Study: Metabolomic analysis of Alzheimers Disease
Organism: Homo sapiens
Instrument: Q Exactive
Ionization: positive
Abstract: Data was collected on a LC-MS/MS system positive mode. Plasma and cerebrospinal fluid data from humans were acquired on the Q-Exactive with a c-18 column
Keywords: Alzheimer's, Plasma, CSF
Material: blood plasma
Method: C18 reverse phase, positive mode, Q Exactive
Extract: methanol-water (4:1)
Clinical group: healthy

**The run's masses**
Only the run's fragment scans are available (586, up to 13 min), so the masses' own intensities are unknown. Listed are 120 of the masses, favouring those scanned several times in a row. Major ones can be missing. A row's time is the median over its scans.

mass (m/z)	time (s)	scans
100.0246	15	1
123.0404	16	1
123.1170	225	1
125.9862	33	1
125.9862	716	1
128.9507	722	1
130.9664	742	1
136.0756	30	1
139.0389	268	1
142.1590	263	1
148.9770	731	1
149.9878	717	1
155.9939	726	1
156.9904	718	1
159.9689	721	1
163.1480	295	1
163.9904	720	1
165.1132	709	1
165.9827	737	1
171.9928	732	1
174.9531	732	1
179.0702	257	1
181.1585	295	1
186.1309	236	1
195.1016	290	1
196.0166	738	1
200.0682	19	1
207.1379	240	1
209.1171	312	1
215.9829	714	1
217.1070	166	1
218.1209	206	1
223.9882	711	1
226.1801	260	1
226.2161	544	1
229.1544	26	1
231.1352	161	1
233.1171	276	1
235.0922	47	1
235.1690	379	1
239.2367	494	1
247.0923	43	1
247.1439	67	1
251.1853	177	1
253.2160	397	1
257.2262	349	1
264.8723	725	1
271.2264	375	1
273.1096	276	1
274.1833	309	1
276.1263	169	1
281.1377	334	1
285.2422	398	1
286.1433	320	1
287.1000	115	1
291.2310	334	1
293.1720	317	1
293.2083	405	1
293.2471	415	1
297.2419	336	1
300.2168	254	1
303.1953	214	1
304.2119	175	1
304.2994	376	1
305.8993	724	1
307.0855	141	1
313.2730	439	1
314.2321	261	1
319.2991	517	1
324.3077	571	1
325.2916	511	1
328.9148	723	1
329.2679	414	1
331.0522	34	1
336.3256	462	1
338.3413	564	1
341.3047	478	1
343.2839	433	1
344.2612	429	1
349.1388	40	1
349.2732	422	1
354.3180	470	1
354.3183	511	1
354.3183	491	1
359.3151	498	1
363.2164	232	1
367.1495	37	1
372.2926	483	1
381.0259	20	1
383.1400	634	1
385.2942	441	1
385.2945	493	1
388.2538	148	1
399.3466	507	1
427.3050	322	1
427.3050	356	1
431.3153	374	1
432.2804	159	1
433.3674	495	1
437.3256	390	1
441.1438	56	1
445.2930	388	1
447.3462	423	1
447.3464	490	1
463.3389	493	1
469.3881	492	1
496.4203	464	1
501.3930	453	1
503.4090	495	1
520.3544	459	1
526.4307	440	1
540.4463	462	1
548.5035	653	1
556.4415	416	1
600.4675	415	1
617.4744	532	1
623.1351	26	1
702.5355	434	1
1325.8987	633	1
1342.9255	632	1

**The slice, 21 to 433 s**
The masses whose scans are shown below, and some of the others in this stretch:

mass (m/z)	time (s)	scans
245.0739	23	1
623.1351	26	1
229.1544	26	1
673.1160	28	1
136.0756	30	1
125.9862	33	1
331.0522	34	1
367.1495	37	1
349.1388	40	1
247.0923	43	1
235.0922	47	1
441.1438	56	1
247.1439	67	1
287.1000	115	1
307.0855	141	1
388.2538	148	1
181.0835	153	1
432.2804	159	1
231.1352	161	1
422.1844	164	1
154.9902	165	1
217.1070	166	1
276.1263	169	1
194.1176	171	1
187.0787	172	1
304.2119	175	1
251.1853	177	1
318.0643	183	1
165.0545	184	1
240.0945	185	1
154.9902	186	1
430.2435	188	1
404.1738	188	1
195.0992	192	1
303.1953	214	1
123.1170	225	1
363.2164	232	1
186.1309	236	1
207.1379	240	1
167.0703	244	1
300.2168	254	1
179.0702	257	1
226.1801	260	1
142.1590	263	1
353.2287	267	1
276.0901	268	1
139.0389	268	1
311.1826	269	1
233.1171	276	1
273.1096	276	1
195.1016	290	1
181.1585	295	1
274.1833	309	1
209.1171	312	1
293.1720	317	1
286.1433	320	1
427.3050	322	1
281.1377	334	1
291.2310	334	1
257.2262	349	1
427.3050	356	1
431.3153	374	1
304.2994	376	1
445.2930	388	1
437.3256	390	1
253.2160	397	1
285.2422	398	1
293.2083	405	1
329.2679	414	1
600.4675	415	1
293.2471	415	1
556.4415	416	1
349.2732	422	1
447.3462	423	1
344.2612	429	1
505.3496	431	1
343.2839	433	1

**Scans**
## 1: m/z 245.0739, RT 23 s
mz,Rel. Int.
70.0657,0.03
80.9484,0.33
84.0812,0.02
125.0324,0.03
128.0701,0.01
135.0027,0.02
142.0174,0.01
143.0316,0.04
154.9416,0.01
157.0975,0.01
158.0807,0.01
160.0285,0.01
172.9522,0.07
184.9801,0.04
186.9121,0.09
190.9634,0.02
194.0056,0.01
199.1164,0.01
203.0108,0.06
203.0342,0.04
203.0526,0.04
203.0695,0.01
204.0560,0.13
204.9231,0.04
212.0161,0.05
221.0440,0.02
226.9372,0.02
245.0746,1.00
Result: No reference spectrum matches. No formula scored well.

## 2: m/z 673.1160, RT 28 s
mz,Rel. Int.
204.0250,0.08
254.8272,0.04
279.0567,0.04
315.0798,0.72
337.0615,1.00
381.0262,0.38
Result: Possibly a dimer of the ion at 337.0615. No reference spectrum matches. Ranked ion formulas (unconfirmed): C32H26NaO15+ 0.52. Top candidate: [M+Na]+ of C32H26O15.

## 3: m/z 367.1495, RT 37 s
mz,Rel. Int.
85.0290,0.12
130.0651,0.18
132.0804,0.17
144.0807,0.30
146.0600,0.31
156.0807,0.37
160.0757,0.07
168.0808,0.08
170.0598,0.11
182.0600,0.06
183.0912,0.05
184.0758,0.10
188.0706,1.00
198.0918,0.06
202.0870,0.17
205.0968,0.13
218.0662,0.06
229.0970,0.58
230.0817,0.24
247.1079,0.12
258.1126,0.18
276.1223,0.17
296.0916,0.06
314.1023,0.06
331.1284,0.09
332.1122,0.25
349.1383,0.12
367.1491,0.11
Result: [M+H]+ of C17H22N2O7. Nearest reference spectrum 1-beta-D-Glucopyranosyl-L-tryptophan, NC(Cc1cn(C2OC(CO)C(O)C(O)C2O)c2ccccc12)C(=O)O; the fit is partial, so an isomer is as likely. Compound class: Nucleoside and nucleotide analogues.
Fragment ions:
- 85.0290 C4H5O2+
- 130.0651 C9H8N+
- 132.0804 C9H10N+
- 144.0807 C10H10N+
- 146.0600 C9H8NO+
- 156.0807 C11H10N+
- 160.0757 C10H10NO+
- 168.0808 C12H10N+
- 170.0598 C11H8NO+
- 182.0600 C12H8NO+
- 183.0912 C12H11N2+
- 184.0758 C12H10NO+
- 188.0706 C11H10NO2+
- 198.0918 C13H12NO+
- 202.0870 C12H12NO2+
- 218.0662 C8H12NO6+
- 229.0970 C13H13N2O2+
- 230.0817 C13H12NO3+
- 258.1126 C15H16NO3+
- 314.1023 C17H16NO5+
- 367.1491 precursor

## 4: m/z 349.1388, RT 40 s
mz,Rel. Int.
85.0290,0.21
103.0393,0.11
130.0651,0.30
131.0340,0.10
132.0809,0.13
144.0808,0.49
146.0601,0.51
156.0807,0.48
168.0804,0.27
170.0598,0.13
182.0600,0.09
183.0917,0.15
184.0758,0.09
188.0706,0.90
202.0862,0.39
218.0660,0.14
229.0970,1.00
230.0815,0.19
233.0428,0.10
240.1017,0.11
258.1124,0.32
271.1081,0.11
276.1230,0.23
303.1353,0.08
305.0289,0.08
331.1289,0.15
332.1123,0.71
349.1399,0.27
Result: Comes out with scan 3, and together they fit one molecule, C17H22N2O7, as [M+H]+ there and [M+H-H2O]+ here. That would make the ion C17H21N2O6+.
Fragment ions:
- 85.0290 C4H5O2+
- 103.0393 C4H7O3+
- 130.0651 C9H8N+
- 131.0340 C5H7O4+
- 132.0809 C9H10N+
- 144.0808 C10H10N+
- 146.0601 C9H8NO+
- 156.0807 C11H10N+
- 168.0804 C12H10N+
- 170.0598 C11H8NO+
- 182.0600 C12H8NO+
- 183.0917 C12H11N2+
- 184.0758 C12H10NO+
- 188.0706 C11H10NO2+
- 202.0862 C12H12NO2+
- 218.0660 C8H12NO6+
- 229.0970 C13H13N2O2+
- 230.0815 C13H12NO3+
- 240.1017 C15H14NO2+
- 258.1124 C15H16NO3+
- 271.1081 C15H15N2O3+
- 276.1230 C15H18NO4+
- 303.1353 C16H19N2O4+
- 331.1289 C17H19N2O5+
- 349.1399 precursor

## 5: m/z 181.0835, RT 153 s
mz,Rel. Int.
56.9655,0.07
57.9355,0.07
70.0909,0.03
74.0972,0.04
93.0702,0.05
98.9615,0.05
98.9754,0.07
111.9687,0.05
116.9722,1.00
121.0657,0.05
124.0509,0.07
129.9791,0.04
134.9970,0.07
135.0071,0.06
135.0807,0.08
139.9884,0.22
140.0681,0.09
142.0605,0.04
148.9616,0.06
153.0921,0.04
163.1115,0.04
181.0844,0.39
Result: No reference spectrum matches. No formula scored well. By mass alone: 124.0509 C5H6N3O+.

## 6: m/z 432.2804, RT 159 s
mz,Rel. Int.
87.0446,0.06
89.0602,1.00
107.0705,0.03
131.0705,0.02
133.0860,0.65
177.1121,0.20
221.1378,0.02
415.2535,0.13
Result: [M+NH4]+ of C18H38O10, probably Nonaethylene glycol, OCCOCCOCCOCCOCCOCCOCCOCCOCCO. (p = 0.88). Likely class: Organooxygen compounds.
Structure candidates for C18H38O10 [M+NH4]+, most likely first:
- Nonaethylene glycol, OCCOCCOCCOCCOCCOCCOCCOCCOCCO, p=0.88
- something else, p=0.12
Fragment ions:
- 87.0446 C4H7O2+
- 89.0602 C4H9O2+ (piece *CCOCCO)
- 133.0860 C6H13O3+ (piece *CCOCCOCCO)
- 177.1121 C8H17O4+ (piece *CCOCCOCCOCCO)
- 415.2535 C18H39O10+

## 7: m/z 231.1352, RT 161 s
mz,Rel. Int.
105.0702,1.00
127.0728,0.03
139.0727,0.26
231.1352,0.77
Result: Tentatively 2-N-[(2-methylphenyl)methyl]-1,3,5-triazine-2,4,6-triamine, Cc1ccccc1CNc1nc(N)nc(N)n1 (C11H14N6, [M+H]+). (p = 0.51). Likely class: Benzene and substituted derivatives.
Structure candidates for C11H14N6 [M+H]+, most likely first:
- 2-N-[(2-methylphenyl)methyl]-1,3,5-triazine-2,4,6-triamine, Cc1ccccc1CNc1nc(N)nc(N)n1, p=0.51
- 2-N-[(4-methylphenyl)methyl]-1,3,5-triazine-2,4,6-triamine, Cc1ccc(CNc2nc(N)nc(N)n2)cc1, p=0.04
- something else, p=0.45

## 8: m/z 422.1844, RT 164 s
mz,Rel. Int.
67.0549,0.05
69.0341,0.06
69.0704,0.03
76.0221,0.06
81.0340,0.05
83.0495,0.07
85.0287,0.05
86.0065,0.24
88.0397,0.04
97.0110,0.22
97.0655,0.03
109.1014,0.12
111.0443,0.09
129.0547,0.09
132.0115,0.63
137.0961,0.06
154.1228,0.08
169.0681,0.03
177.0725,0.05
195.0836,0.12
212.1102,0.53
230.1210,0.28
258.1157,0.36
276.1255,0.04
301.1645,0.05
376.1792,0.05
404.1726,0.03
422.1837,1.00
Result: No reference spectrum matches. No formula scored well. By mass alone: 154.1228 C9H16NO+, 137.0961 C9H13O+, 129.0547 C6H9O3+, 111.0443 C6H7O2+, 109.1014 C8H13+, 97.0655 C6H9O+, 88.0397 C3H6NO2+, 85.0287 C4H5O2+, 83.0495 C5H7O+, 81.0340 C5H5O+, 69.0704 C5H9+, 69.0341 C4H5O+, 67.0549 C5H7+.

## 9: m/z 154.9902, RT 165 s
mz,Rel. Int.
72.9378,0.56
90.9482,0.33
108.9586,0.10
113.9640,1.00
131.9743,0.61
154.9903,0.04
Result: Likely inorganic or metal-containing ion. (p = 0.80)

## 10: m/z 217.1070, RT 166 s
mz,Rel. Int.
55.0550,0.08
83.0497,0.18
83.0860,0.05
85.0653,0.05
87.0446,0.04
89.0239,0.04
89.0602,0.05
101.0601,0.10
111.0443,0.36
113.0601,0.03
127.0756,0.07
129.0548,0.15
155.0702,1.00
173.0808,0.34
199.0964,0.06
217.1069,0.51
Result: Tentatively Lactone G (AA-DEG), O=C1CCCCC(=O)OCCOCCO1 (C10H16O5, [M+H]+). (p = 0.62).
Structure candidates for C10H16O5 [M+H]+, most likely first:
- Lactone G (AA-DEG), O=C1CCCCC(=O)OCCOCCO1, p=0.62
- something else, p=0.38
Fragment ions:
- 55.0550 C4H7+
- 83.0497 C5H7O+
- 83.0860 C6H11+
- 85.0653 C5H9O+
- 87.0446 C4H7O2+
- 89.0239 C3H5O3+
- 89.0602 C4H9O2+
- 101.0601 C5H9O2+
- 111.0443 C6H7O2+
- 127.0756 C7H11O2+
- 129.0548 C6H9O3+
- 155.0702 C8H11O3+
- 173.0808 C8H13O4+
- 199.0964 C10H15O4+
- 217.1069 precursor

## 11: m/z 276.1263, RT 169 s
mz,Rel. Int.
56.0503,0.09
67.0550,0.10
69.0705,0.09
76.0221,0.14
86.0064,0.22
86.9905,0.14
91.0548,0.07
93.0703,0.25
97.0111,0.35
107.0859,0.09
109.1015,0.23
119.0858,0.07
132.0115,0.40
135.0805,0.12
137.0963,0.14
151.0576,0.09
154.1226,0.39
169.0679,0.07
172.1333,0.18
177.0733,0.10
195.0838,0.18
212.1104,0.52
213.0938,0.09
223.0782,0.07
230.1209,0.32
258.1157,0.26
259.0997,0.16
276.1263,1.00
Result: Tentatively 2-(7-carboxyheptyl)-1,3-thiazolidine-4-carboxylic acid, O=C(O)CCCCCCCC1NC(C(=O)O)CS1 (C12H21NO4S, [M+H]+). (p = 0.68). Likely class: Carboxylic acids and derivatives.
Structure candidates for C12H21NO4S [M+H]+, most likely first:
- 2-(7-carboxyheptyl)-1,3-thiazolidine-4-carboxylic acid, O=C(O)CCCCCCCC1NC(C(=O)O)CS1, p=0.68
- something else, p=0.32
Fragment ions:
- 56.0503 C3H6N+
- 67.0550 C5H7+
- 69.0705 C5H9+
- 76.0221 C2H6NS+
- 86.0064 C3H4NS+
- 86.9905 C3H3OS+
- 91.0548 C7H7+
- 93.0703 C7H9+
- 97.0111 C5H5S+
- 107.0859 C8H11+
- 109.1015 C8H13+
- 119.0858 C9H11+
- 132.0115 C4H6NO2S+
- 135.0805 C9H11O+
- 137.0963 C9H13O+
- 151.0576 C9H11S+
- 154.1226 C9H16NO+
- 169.0679 C9H13OS+
- 172.1333 C9H18NO2+
- 177.0733 C11H13S+
- 195.0838 C11H15OS+
- 212.1104 C11H18NOS+
- 230.1209 C11H20NO2S+
- 258.1157 C12H20NO3S+
- 259.0997 C12H19O4S+
- 276.1263 precursor

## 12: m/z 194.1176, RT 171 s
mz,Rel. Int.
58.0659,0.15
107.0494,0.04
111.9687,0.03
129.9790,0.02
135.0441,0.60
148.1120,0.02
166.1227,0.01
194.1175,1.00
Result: Tentatively (4-carboxyphenyl)methyl-trimethylazanium, C[N+](C)(C)Cc1ccc(C(=O)O)cc1 (C11H16NO2, [M]+). (p = 0.58).
Structure candidates for C11H16NO2 [M]+, most likely first:
- (4-carboxyphenyl)methyl-trimethylazanium, C[N+](C)(C)Cc1ccc(C(=O)O)cc1, p=0.58
- (3-carboxyphenyl)methyl-trimethylazanium, C[N+](C)(C)Cc1cccc(C(=O)O)c1, p=0.06
- something else, p=0.36
Fragment ions:
- 58.0659 C3H8N+
- 107.0494 C7H7O+
- 135.0441 C8H7O2+
- 194.1175 precursor

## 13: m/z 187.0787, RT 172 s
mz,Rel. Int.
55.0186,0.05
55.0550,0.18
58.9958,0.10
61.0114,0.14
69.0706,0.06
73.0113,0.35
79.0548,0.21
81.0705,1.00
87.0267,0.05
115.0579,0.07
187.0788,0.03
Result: Best ion formula, uncertain: C9H15O2S+. (p = 0.69).
Fragment ions:
- 55.0186 C3H3O+
- 55.0550 C4H7+
- 58.9958 C2H3S+
- 61.0114 C2H5S+
- 69.0706 C5H9+
- 73.0113 C3H5S+
- 79.0548 C6H7+
- 81.0705 C6H9+
- 87.0267 C4H7S+
- 115.0579 C6H11S+
- 187.0788 precursor

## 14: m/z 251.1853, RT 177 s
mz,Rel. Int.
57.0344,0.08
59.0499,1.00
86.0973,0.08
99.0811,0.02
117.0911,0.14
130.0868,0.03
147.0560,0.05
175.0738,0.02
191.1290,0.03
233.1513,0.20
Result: Tentatively Tetrapropylene glycol, CC(O)COC(C)COC(C)COC(C)CO (C12H26O5, [M+H]+). (p = 0.51). Likely class: Organooxygen compounds.
Structure candidates for C12H26O5 [M+H]+, most likely first:
- Tetrapropylene glycol, CC(O)COC(C)COC(C)COC(C)CO, p=0.51
- CC(O)COCC(C)OC(C)COCC(C)O, p=0.07
- 1-[2-[2-(2-hydroxypropoxy)propoxy]propoxy]propan-2-ol, CC(O)COCC(C)OCC(C)OCC(C)O, p=0.06
- 3-[3-[3-(3-hydroxypropoxy)propoxy]propoxy]propan-1-ol, OCCCOCCCOCCCOCCCO, p=0.04
- something else, p=0.32
Fragment ions:
- 57.0344 C3H5O+
- 59.0499 C3H7O+
- 117.0911 C6H13O2+

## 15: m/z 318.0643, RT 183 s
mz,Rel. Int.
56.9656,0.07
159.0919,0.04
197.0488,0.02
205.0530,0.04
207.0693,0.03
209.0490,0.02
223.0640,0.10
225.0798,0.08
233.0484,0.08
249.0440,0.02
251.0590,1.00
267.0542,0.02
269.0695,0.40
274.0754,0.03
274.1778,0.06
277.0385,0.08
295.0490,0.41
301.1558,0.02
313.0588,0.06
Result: Likely metal adduct ion. (p = 0.72)

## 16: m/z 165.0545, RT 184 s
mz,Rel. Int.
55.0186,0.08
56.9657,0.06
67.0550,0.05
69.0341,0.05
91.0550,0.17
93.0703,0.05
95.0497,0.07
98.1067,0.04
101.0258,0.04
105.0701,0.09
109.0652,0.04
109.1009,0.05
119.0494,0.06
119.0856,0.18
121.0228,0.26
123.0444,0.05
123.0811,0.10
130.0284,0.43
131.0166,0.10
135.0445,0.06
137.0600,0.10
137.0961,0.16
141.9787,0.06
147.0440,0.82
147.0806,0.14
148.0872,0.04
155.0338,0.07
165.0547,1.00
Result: Ion formula C9H9O3+; adduct and structure open.

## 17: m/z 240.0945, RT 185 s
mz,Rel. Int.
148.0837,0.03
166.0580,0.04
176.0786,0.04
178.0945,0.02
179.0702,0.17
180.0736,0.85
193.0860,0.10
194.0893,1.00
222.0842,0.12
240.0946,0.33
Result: Ion formula C12H15O5+; adduct and structure open. The selected precursor is its M+1 isotope peak.

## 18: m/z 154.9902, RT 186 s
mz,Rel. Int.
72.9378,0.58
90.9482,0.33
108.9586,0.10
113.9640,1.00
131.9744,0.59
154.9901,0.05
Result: Likely inorganic or metal-containing ion. (p = 0.80)

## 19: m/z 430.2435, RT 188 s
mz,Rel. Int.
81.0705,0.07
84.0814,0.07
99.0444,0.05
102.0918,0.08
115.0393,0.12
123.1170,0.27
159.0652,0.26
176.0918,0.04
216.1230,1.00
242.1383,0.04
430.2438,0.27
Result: [M+H]+ of C21H35NO8, probably COC(=O)CCC(=O)OCCN1C(C)(C)CC(OC(=O)CCC(=O)OC)CC1(C)C. (p = 0.78). Likely class: Carboxylic acids and derivatives.
Structure candidates for C21H35NO8 [M+H]+, most likely first:
- COC(=O)CCC(=O)OCCN1C(C)(C)CC(OC(=O)CCC(=O)OC)CC1(C)C, p=0.78
- something else, p=0.22
Fragment ions:
- 81.0705 C6H9+
- 84.0814 C5H10N+ tetrahydropyridinium (piperidine type)
- 99.0444 C5H7O2+
- 102.0918 C5H12NO+
- 115.0393 C5H7O3+ (piece *C(=O)CCC(=O)OC)
- 123.1170 C9H15+
- 159.0652 C7H11O4+ (piece *CCOC(=O)CCC(=O)OC)
- 176.0918 C7H14NO4+
- 216.1230 C10H18NO4+
- 430.2438 precursor

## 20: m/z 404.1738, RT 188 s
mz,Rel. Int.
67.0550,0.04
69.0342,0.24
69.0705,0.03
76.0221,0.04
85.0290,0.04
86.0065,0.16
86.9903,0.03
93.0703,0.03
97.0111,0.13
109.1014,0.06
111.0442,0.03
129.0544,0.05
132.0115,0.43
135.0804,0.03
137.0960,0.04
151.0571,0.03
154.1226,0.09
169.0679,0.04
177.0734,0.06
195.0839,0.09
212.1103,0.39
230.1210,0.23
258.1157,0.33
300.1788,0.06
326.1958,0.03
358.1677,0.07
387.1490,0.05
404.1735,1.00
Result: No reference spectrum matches. Ranked ion formulas (unconfirmed): C18H30NO7S+ 0.89. Under C18H30NO7S+: fragment formulas: 387.1490 C18H27O7S+, 258.1157 C12H20NO3S+, 230.1210 C11H20NO2S+, 212.1103 C11H18NOS+, 195.0839 C11H15OS+, 177.0734 C11H13S+, 169.0679 C9H13OS+, 154.1226 C9H16NO+, 151.0571 C9H11S+, 137.0960 C9H13O+, 135.0804 C9H11O+, 132.0115 C4H6NO2S+, 129.0544 C6H9O3+, 111.0442 C6H7O2+, 109.1014 C8H13+, 97.0111 C5H5S+, 93.0703 C7H9+, 86.9903 C3H3OS+, 86.0065 C3H4NS+, 85.0290 C4H5O2+, 76.0221 C2H6NS+, 69.0705 C5H9+, 69.0342 C4H5O+, 67.0550 C5H7+. Losses from the precursor: NH3 to 387.1490, C6H10O4 to 258.1157.

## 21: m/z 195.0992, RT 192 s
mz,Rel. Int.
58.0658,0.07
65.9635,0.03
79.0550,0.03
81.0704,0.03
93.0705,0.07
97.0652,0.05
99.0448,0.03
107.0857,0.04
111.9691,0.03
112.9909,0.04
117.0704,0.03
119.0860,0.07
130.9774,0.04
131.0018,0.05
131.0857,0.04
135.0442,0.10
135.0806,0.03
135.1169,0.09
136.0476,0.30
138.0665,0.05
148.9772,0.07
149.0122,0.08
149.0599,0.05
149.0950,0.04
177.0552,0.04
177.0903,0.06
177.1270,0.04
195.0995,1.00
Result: Best ion formula, uncertain: C9H16NaO3+. The call may need more than this one scan.

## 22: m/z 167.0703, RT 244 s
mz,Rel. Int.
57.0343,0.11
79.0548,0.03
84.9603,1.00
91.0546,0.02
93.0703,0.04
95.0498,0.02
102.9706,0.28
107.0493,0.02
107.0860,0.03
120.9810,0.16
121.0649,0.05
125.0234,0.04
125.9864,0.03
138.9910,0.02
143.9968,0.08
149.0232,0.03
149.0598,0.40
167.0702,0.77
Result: Likely formula C9H10O3 ([M+H]+, ion C9H11O3+). Much of the strong signal is not assigned to this ion.

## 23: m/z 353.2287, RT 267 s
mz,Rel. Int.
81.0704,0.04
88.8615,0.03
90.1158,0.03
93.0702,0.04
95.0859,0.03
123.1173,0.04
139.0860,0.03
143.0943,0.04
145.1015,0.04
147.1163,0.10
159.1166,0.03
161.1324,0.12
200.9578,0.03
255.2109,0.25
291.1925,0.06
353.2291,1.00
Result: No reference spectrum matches. No formula scored well. By mass alone: 161.1324 C12H17+, 145.1015 C11H13+, 123.1173 C9H15+, 95.0859 C7H11+, 93.0702 C7H9+, 81.0704 C6H9+.

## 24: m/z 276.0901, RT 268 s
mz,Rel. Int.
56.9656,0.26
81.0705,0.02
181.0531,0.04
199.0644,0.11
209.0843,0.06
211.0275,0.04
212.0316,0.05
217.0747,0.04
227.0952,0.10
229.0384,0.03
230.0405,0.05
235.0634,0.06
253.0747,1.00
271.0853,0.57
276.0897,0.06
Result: Likely metal adduct ion. (p = 0.69)

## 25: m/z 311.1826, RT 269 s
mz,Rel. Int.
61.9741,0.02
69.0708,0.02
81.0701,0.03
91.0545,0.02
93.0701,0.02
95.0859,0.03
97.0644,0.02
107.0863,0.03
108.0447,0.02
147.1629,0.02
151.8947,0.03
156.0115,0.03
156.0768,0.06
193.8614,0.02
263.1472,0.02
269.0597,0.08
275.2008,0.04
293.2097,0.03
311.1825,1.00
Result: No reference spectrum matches. No formula scored well. By mass alone: 156.0768 C6H10N3O2+, 108.0447 C6H6NO+, 107.0863 C8H11+, 95.0859 C7H11+, 93.0701 C7H9+, 91.0545 C7H7+, 81.0701 C6H9+.

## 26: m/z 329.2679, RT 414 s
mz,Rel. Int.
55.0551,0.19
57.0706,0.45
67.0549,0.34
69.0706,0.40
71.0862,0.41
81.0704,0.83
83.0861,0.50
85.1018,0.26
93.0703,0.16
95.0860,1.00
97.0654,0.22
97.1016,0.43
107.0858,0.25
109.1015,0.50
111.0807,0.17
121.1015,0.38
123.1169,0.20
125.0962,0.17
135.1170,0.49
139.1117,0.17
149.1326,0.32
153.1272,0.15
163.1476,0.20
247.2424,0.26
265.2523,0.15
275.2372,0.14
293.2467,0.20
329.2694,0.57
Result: [M+H]+ of C19H36O4; probably Nonadecandioic acid, O=C(O)CCCCCCCCCCCCCCCCCC(=O)O or a near isomer. (p = 0.74). Likely class: Fatty Acyls.
Fragment ions:
- 55.0551 C4H7+
- 57.0706 C4H9+
- 67.0549 C5H7+
- 69.0706 C5H9+
- 71.0862 C5H11+
- 81.0704 C6H9+
- 83.0861 C6H11+
- 85.1018 C6H13+
- 93.0703 C7H9+
- 95.0860 C7H11+
- 97.0654 C6H9O+
- 97.1016 C7H13+
- 107.0858 C8H11+
- 109.1015 C8H13+
- 111.0807 C7H11O+
- 121.1015 C9H13+
- 123.1169 C9H15+
- 125.0962 C8H13O+
- 135.1170 C10H15+
- 139.1117 C9H15O+
- 149.1326 C11H17+
- 153.1272 C10H17O+
- 163.1476 C12H19+
- 247.2424 C18H31+
- 265.2523 C18H33O+
- 275.2372 C19H31O+
- 329.2694 precursor

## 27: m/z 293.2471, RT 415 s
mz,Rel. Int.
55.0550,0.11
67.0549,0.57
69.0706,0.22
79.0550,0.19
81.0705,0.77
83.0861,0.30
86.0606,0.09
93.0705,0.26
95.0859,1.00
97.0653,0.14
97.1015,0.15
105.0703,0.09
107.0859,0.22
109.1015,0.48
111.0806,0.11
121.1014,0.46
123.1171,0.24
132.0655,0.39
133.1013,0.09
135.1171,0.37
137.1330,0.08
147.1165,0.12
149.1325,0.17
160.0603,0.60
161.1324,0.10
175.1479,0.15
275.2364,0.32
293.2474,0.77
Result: Appears at about the same time as scan 26, and together they fit one molecule, C19H36O4, as [M+H]+ there and [M+H-2H2O]+ here. So this ion is probably C19H33O2+.
Fragment ions:
- 55.0550 C4H7+
- 67.0549 C5H7+
- 69.0706 C5H9+
- 79.0550 C6H7+
- 81.0705 C6H9+
- 83.0861 C6H11+
- 93.0705 C7H9+
- 95.0859 C7H11+
- 97.0653 C6H9O+
- 97.1015 C7H13+
- 105.0703 C8H9+
- 107.0859 C8H11+
- 109.1015 C8H13+
- 111.0806 C7H11O+
- 121.1014 C9H13+
- 123.1171 C9H15+
- 133.1013 C10H13+
- 135.1171 C10H15+
- 137.1330 C10H17+
- 147.1165 C11H15+
- 149.1325 C11H17+
- 161.1324 C12H17+
- 175.1479 C13H19+
- 293.2474 precursor

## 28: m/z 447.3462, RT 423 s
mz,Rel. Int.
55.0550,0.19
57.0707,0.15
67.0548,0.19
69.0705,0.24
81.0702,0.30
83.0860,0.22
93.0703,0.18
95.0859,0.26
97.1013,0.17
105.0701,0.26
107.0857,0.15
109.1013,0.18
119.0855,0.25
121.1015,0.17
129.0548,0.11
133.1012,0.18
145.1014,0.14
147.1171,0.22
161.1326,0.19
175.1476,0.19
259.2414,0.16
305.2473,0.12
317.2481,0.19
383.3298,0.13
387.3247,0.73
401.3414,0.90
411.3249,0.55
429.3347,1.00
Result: Ion formula C28H47O4+; adduct and structure open. (p = 0.98).
Fragment ions:
- 55.0550 C4H7+
- 57.0707 C4H9+
- 67.0548 C5H7+
- 69.0705 C5H9+
- 81.0702 C6H9+
- 83.0860 C6H11+
- 93.0703 C7H9+
- 95.0859 C7H11+
- 97.1013 C7H13+
- 105.0701 C8H9+
- 107.0857 C8H11+
- 109.1013 C8H13+
- 119.0855 C9H11+
- 121.1015 C9H13+
- 129.0548 C6H9O3+
- 133.1012 C10H13+
- 145.1014 C11H13+
- 147.1171 C11H15+
- 161.1326 C12H17+
- 175.1476 C13H19+
- 305.2473 C20H33O2+
- 317.2481 C21H33O2+
- 401.3414 C27H45O2+

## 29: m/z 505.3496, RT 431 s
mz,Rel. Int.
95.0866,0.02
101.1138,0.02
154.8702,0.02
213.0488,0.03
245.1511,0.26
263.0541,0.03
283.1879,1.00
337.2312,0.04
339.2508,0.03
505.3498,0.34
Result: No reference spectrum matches. Ranked ion formulas (unconfirmed): C28H50NaO6+ 0.21.

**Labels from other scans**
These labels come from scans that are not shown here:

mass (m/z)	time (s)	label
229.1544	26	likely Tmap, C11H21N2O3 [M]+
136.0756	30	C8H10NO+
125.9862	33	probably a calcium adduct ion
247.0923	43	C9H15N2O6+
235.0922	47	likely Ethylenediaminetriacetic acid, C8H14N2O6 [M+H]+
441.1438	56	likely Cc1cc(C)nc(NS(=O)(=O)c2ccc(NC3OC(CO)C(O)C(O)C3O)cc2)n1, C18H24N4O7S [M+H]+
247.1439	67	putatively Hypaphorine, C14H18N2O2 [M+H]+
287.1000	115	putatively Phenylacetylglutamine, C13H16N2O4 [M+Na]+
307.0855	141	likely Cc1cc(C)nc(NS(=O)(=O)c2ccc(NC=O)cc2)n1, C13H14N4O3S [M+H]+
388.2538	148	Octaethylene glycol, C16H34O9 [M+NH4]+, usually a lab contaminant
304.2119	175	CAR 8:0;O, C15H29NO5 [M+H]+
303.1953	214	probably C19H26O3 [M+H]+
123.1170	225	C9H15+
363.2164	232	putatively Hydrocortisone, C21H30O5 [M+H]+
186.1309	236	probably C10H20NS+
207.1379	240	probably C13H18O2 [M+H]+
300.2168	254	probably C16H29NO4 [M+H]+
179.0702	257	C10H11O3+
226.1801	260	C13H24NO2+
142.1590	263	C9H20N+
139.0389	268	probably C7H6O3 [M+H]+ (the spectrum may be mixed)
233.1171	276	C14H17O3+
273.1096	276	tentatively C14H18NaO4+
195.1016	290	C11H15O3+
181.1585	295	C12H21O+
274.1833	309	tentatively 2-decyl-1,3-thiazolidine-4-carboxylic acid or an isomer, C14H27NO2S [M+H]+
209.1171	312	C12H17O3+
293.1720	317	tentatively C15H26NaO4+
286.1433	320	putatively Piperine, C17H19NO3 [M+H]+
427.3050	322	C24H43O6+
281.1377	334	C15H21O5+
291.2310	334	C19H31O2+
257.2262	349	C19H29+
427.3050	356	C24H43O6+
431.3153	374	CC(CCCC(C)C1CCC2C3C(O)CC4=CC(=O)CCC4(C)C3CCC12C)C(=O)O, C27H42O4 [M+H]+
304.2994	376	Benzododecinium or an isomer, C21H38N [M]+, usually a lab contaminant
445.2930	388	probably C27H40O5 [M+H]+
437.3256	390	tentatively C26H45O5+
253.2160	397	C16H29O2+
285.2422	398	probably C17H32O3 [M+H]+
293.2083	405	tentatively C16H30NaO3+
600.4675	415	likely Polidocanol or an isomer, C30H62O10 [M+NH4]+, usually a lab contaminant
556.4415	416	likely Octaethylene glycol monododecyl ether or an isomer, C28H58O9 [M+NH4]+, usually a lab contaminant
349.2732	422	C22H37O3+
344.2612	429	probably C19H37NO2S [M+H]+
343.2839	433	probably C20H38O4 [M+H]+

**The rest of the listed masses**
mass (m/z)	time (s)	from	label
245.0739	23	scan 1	unknown
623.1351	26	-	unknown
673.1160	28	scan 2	unknown
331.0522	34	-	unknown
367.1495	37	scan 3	tentatively 1-beta-D-Glucopyranosyl-L-tryptophan or an isomer, C17H22N2O7 [M+H]+
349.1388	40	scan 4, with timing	probably [M+H-H2O]+ of the molecule that gives 367.1495 (tentatively 1-beta-D-Glucopyranosyl-L-tryptophan or an isomer)
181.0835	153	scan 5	unknown
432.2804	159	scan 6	likely Nonaethylene glycol, C18H38O10 [M+NH4]+, usually a lab contaminant
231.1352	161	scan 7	tentatively 2-N-[(2-methylphenyl)methyl]-1,3,5-triazine-2,4,6-triamine, C11H14N6 [M+H]+
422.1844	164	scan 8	unknown
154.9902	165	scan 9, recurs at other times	probably an inorganic or metal-containing ion (perhaps background, or a peak's tail)
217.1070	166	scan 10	tentatively Lactone G (AA-DEG), C10H16O5 [M+H]+, usually a lab contaminant
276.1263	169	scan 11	tentatively 2-(7-carboxyheptyl)-1,3-thiazolidine-4-carboxylic acid, C12H21NO4S [M+H]+
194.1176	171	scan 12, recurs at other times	tentatively (4-carboxyphenyl)methyl-trimethylazanium, C11H16NO2 [M]+, usually a lab contaminant (perhaps background, or a peak's tail)
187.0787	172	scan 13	tentatively C9H15O2S+
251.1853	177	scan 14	tentatively Tetrapropylene glycol, C12H26O5 [M+H]+, usually a lab contaminant
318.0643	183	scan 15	probably a metal adduct ion
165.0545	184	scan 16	probably C9H9O3+
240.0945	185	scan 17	perhaps an isotope peak of C12H15O5+
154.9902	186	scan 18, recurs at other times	probably an inorganic or metal-containing ion (perhaps background, or a peak's tail)
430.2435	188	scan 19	likely COC(=O)CCC(=O)OCCN1C(C)(C)CC(OC(=O)CCC(=O)OC)CC1(C)C, C21H35NO8 [M+H]+, usually a lab contaminant
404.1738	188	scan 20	unknown
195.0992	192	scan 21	tentatively C9H16NaO3+
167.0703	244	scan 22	probably C9H10O3 [M+H]+ (the spectrum may be mixed)
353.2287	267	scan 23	unknown
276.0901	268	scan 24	probably a metal adduct ion
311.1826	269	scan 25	unknown
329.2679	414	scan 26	likely Nonadecandioic acid or an isomer, C19H36O4 [M+H]+
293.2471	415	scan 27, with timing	probably [M+H-2H2O]+ of the molecule that gives 329.2679 (likely Nonadecandioic acid or an isomer)
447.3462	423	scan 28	C28H47O4+
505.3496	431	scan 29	unknown

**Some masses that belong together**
- At 37 s, 2 masses probably come from one molecule, tentatively 1-beta-D-Glucopyranosyl-L-tryptophan or an isomer (C17H22N2O7): 367.1495 [M+H]+ and 349.1388 [M+H-H2O]+.
- At 414 s, 2 masses probably come from one molecule, likely Nonadecandioic acid or an isomer (C19H36O4): 329.2679 [M+H]+ and 293.2471 [M+H-2H2O]+.